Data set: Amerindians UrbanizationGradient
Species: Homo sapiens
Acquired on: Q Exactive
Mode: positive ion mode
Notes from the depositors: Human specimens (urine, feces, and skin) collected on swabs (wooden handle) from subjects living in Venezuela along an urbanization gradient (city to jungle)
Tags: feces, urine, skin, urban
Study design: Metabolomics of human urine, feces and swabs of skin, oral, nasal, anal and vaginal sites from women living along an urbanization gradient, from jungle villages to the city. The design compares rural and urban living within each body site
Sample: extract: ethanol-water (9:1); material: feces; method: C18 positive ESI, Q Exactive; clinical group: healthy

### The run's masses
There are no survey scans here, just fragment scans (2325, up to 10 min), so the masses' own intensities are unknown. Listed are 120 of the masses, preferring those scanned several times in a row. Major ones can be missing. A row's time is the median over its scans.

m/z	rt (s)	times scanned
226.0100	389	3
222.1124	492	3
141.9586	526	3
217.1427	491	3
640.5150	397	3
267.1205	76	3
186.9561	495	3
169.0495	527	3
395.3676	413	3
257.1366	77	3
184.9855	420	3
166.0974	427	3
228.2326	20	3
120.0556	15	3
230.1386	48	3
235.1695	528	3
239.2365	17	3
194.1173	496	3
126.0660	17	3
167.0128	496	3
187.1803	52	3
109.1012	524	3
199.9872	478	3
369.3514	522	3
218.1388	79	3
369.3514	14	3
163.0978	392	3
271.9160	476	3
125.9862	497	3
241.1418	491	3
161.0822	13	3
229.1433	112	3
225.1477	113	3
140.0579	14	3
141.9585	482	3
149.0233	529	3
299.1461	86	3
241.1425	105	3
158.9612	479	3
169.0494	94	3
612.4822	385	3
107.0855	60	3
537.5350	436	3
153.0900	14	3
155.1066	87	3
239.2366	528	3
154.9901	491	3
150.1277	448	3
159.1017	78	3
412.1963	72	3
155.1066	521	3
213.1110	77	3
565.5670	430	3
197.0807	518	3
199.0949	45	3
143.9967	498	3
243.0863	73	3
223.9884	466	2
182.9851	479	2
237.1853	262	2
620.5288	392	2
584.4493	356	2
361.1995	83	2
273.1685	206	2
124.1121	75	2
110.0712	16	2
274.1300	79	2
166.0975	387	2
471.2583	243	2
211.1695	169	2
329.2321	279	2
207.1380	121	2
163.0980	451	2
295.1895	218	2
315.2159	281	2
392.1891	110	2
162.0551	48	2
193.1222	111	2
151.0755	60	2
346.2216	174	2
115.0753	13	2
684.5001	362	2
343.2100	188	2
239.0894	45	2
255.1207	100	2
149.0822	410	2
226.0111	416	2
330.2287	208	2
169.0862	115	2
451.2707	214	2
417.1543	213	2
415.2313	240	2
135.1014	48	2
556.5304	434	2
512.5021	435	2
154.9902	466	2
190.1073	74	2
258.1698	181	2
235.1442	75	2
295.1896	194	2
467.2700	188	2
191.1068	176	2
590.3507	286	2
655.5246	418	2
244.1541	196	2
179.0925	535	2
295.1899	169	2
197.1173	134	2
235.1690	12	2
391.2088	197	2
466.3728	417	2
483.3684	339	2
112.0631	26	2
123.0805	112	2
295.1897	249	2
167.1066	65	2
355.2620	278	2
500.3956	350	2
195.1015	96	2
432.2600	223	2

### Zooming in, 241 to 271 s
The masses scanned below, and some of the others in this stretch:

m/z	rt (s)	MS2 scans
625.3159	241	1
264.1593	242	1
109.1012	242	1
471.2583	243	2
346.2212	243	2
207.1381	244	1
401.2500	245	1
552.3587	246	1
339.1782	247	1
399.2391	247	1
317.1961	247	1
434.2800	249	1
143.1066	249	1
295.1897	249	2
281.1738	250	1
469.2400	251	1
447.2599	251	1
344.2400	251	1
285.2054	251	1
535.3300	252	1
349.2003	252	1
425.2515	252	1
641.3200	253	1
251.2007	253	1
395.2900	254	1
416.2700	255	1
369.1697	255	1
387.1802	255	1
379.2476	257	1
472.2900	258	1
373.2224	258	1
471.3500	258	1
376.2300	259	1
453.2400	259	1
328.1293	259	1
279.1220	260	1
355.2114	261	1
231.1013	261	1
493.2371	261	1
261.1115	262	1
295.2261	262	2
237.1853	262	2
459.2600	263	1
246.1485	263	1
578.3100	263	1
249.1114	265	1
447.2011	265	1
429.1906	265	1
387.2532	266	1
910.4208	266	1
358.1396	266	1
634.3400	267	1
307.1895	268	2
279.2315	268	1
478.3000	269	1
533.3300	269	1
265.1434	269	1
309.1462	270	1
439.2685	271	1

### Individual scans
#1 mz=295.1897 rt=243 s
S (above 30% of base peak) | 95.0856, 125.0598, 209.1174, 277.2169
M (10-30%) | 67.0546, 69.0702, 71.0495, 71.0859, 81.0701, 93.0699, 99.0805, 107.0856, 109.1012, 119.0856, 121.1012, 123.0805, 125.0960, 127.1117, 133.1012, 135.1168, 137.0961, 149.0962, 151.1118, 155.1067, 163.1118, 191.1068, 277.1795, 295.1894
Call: Neutral losses: H2O to 277.1795. Ion C17H27O4+, likely [M+H]+ of C17H26O4; structure open. Estimated probability 0.85.

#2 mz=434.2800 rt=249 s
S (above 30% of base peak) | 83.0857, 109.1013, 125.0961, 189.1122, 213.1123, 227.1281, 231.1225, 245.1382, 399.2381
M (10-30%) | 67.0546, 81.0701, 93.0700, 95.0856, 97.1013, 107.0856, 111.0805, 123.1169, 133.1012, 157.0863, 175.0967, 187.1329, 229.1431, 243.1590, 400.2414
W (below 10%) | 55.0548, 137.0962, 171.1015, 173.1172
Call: By mass alone: 123.1169 C9H15+, 109.1013 C8H13+, 97.1013 C7H13+, 83.0857 C6H11+, 81.0701 C6H9+.

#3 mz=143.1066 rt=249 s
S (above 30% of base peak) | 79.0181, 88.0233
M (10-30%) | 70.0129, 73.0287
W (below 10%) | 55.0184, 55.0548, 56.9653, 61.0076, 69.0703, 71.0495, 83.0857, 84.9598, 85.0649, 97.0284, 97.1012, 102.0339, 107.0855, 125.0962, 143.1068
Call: Ion C8H15O2+, likely [M+H]+ of C8H14O2; structure open. Much of the strong signal is not assigned to this ion.

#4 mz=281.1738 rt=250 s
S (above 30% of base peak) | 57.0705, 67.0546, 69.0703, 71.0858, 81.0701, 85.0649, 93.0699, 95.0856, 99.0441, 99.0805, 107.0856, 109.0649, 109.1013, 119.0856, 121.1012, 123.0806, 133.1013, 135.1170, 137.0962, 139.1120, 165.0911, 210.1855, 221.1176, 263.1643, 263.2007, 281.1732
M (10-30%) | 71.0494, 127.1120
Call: Neutral losses: H2O to 263.1643, C6H10O4 to 135.1170. Tentative composition C16H25O4+. Estimated probability 0.78.

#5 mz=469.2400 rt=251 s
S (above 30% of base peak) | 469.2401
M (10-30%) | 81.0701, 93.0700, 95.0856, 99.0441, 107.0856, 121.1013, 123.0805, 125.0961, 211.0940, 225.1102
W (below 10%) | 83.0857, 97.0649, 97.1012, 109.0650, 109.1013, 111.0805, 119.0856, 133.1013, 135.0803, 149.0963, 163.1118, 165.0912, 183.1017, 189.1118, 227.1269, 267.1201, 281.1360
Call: Ion C22H38NaO9+, likely [M+Na]+ of C22H38O9; structure open. Estimated probability 0.90.

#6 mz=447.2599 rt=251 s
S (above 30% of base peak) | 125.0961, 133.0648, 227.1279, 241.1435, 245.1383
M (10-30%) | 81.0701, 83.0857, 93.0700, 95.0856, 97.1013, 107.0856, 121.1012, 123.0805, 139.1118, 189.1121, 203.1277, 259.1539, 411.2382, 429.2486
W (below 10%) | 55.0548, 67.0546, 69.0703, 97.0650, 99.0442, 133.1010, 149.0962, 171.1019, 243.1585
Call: Neutral losses: H2O to 429.2486, 2 H2O to 411.2382. Tentative composition C22H39O9+.

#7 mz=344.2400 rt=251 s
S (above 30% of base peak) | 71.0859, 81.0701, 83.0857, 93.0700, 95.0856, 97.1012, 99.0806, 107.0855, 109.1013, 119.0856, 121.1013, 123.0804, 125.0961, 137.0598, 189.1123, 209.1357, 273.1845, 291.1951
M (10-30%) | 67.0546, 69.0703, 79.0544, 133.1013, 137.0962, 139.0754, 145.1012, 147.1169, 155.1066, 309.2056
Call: By mass alone: 107.0855 C8H11+, 97.1012 C7H13+, 95.0856 C7H11+, 93.0700 C7H9+, 81.0701 C6H9+.

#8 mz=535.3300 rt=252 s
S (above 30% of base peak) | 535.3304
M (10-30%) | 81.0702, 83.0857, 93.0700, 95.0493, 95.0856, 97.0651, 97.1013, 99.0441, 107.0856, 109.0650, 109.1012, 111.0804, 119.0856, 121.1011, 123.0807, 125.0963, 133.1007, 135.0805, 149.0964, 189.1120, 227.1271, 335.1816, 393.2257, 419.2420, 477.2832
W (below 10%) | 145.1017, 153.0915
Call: By mass alone: 109.0650 C7H9O+, 107.0856 C8H11+, 95.0856 C7H11+, 83.0857 C6H11+, 81.0702 C6H9+.

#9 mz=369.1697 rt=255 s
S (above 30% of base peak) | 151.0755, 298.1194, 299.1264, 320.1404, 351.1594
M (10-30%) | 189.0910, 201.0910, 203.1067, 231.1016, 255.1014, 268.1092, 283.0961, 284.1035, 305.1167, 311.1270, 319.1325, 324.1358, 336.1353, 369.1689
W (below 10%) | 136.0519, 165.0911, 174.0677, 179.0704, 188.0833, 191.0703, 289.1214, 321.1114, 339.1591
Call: [M+H-H2O]+, C22H26O6, COc1ccc(C2OCC3C(c4ccc(OC)c(OC)c4)OCC23)cc1OC, eudesmin [level 2]

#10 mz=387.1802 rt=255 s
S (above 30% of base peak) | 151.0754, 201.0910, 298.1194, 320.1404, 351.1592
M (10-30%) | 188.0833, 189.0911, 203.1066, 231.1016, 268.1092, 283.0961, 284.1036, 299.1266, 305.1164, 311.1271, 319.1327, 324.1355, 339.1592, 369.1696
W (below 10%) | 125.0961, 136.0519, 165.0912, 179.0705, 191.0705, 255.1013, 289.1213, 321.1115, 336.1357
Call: Elutes with scan 9, and the two masses fit one molecule, C22H26O6, as [M+H-H2O]+ there and [M+H]+ here. C22H26O6, [M+H]+: eudesmin or an isomer (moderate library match). COc1ccc(C2OCC3C(c4ccc(OC)c(OC)c4)OCC23)cc1OC

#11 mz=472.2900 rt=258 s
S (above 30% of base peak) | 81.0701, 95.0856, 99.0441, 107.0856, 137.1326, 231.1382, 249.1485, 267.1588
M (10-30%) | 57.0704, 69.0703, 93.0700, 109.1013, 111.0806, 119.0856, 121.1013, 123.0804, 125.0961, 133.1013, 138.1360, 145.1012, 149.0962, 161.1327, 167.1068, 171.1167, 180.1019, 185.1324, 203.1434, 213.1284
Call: Ion C24H42NO8+, likely [M+NH4]+ of C24H38O8; structure open. Estimated probability 0.91.

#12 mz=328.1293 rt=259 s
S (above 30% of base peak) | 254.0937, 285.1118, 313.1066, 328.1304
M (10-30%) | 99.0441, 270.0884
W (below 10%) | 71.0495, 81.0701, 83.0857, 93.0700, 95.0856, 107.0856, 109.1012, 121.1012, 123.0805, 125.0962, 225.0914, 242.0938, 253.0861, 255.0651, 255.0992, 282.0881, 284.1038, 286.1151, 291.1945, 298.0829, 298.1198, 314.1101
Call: Ion C17H18N3O4+, likely [M+H]+ of C17H17N3O4; structure open. Estimated probability 0.74.

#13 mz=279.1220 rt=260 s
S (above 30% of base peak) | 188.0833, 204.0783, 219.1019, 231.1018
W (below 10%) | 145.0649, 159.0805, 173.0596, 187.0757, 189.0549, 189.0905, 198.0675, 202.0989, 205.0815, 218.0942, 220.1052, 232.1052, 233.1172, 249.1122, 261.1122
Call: The ion is C15H19O5+. Estimated probability 0.99.

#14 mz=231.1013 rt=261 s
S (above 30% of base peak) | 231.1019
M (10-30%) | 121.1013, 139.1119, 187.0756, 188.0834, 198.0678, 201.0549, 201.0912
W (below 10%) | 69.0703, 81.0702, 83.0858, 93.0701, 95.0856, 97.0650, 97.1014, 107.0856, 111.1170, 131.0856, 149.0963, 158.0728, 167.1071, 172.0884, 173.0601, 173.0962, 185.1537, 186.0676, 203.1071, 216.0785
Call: The ion is C14H15O3+. Estimated probability 0.99.

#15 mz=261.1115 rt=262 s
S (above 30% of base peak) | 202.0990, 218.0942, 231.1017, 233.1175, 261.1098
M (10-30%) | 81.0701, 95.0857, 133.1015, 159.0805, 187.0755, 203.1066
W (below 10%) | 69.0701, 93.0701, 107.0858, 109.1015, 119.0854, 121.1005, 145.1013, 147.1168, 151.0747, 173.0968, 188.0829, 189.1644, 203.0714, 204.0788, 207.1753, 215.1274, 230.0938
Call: The ion is C15H17O4+. Estimated probability 0.98.

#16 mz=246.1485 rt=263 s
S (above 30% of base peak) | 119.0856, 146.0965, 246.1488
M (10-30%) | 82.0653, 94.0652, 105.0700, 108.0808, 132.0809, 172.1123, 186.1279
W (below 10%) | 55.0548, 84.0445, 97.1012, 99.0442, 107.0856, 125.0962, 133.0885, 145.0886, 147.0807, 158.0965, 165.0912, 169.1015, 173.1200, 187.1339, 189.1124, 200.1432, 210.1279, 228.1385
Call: The ion is C15H20NO2+. Estimated probability 0.98.

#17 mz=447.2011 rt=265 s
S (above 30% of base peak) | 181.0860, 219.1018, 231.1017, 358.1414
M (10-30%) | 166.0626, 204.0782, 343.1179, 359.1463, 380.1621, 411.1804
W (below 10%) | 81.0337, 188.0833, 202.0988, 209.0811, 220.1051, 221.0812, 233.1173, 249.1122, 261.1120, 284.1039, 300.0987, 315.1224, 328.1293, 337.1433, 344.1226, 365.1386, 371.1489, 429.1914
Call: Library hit: epiyangambin; C24H30O8; [M+H]+; COc1cc(C2OCC3C(c4cc(OC)c(OC)c(OC)c4)OCC23)cc(OC)c1OC.

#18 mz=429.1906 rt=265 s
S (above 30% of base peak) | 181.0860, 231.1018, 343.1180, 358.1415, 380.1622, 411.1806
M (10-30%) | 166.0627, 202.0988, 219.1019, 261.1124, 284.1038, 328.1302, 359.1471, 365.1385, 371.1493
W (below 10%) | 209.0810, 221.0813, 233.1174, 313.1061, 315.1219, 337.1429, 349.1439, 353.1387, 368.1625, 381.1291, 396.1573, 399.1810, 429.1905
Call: Elutes with scan 17, and together they fit one molecule, C24H30O8, as [M+H]+ there and [M+H-H2O]+ here. That would make the ion C24H29O7+.

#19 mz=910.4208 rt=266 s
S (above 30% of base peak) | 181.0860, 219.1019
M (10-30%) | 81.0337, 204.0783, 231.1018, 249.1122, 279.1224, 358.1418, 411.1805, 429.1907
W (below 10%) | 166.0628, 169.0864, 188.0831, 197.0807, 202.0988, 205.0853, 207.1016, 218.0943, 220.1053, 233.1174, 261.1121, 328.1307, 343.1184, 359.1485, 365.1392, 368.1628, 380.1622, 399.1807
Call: Likely epiyangambin, COc1cc(C2OCC3C(c4cc(OC)c(OC)c(OC)c4)OCC23)cc(OC)c1OC or a close isomer (C24H30O8, [2M+NH4]+). This ion alone may not settle the call. Estimated probability 0.90.

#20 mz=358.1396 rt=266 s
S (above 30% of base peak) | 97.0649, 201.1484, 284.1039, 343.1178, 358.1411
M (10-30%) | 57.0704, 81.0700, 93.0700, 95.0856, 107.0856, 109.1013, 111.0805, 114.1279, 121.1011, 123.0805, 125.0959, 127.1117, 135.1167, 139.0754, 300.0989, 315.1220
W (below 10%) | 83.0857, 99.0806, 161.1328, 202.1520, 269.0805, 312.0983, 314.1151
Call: By mass alone: 107.0856 C8H11+, 95.0856 C7H11+, 93.0700 C7H9+, 81.0700 C6H9+, 57.0704 C4H9+. Candidate ion formulas, none certain: C18H20N3O5+, score 0.74. The first would be C18H19N3O5 as [M+H]+.

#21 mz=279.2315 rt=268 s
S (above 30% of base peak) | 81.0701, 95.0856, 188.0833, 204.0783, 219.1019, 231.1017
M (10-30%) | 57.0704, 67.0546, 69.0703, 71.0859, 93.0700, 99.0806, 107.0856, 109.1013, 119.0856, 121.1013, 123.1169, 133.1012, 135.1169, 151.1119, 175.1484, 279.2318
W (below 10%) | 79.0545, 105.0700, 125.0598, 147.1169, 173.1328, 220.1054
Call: The ion is C18H31O2+. Estimated probability 1.00.

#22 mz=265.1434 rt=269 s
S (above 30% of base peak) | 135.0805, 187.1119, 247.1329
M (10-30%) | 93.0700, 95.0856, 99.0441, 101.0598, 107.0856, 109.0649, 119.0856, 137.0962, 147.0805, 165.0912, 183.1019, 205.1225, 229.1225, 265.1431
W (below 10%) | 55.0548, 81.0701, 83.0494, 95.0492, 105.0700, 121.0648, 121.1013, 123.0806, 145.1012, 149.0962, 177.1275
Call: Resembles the [M+H]+ spectrum of Rupestonic acid (C=C(C(=O)O)C1CCC(C)C2CC(=O)C(C)=C2C1, m/z 249.1485); the precursor differs by +O. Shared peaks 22, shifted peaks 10. So [M+H]+ of C15H20O4. Treat the relationship as a lead only.

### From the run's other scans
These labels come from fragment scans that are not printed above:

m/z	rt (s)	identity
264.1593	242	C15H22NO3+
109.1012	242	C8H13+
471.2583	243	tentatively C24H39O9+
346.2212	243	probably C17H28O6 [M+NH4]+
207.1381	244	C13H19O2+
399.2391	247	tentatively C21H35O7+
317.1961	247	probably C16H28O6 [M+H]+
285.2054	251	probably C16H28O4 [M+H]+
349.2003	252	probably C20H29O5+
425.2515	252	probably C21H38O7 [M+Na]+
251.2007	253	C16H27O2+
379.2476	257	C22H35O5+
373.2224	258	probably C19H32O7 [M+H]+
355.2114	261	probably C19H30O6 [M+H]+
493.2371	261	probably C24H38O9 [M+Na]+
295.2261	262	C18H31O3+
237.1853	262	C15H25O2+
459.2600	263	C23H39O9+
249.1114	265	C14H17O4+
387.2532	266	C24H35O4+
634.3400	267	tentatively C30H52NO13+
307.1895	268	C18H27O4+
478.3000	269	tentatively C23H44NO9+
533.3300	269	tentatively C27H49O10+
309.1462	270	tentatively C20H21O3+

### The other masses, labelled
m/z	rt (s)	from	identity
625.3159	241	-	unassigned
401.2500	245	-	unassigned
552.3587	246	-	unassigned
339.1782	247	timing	probably [M+Na]+ of the molecule that gives 317.1961 (C16H28O6)
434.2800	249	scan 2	unassigned
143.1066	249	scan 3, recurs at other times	probably C8H14O2 [M+H]+ (the spectrum may be mixed) (perhaps background, or a peak's tail)
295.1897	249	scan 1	probably C17H26O4 [M+H]+
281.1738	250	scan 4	tentatively C16H25O4+
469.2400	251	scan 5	probably C22H38O9 [M+Na]+
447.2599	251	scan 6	tentatively C22H39O9+
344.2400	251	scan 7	unassigned
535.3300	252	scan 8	unassigned
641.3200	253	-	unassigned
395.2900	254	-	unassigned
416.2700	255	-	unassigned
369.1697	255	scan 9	putatively eudesmin, C22H26O6 [M+H-H2O]+
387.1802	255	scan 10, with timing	probably [M+H]+ of the molecule that gives 369.1697 (putatively eudesmin)
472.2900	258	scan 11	probably C24H38O8 [M+NH4]+
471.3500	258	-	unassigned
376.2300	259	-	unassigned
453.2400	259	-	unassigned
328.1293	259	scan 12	probably C17H17N3O4 [M+H]+
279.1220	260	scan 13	C15H19O5+
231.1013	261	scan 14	C14H15O3+
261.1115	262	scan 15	C15H17O4+
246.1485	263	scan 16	C15H20NO2+
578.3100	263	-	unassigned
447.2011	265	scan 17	putatively epiyangambin, C24H30O8 [M+H]+
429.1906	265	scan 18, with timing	probably [M+H-H2O]+ of the molecule that gives 447.2011 (putatively epiyangambin)
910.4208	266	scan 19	likely epiyangambin or an isomer, C24H30O8 [2M+NH4]+
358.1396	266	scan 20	unassigned
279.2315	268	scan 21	C18H31O2+
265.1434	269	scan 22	probably C15H20O4 [M+H]+
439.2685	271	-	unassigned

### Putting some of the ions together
- At 247 s, 2 masses probably come from one molecule, C16H28O6: 317.1961 [M+H]+ and 339.1782 [M+Na]+.
- At 255 s, 2 masses probably come from one molecule, putatively eudesmin (C22H26O6): 369.1697 [M+H-H2O]+ and 387.1802 [M+H]+.
- At 265 s, 2 masses probably come from one molecule, putatively epiyangambin (C24H30O8): 447.2011 [M+H]+ and 429.1906 [M+H-H2O]+.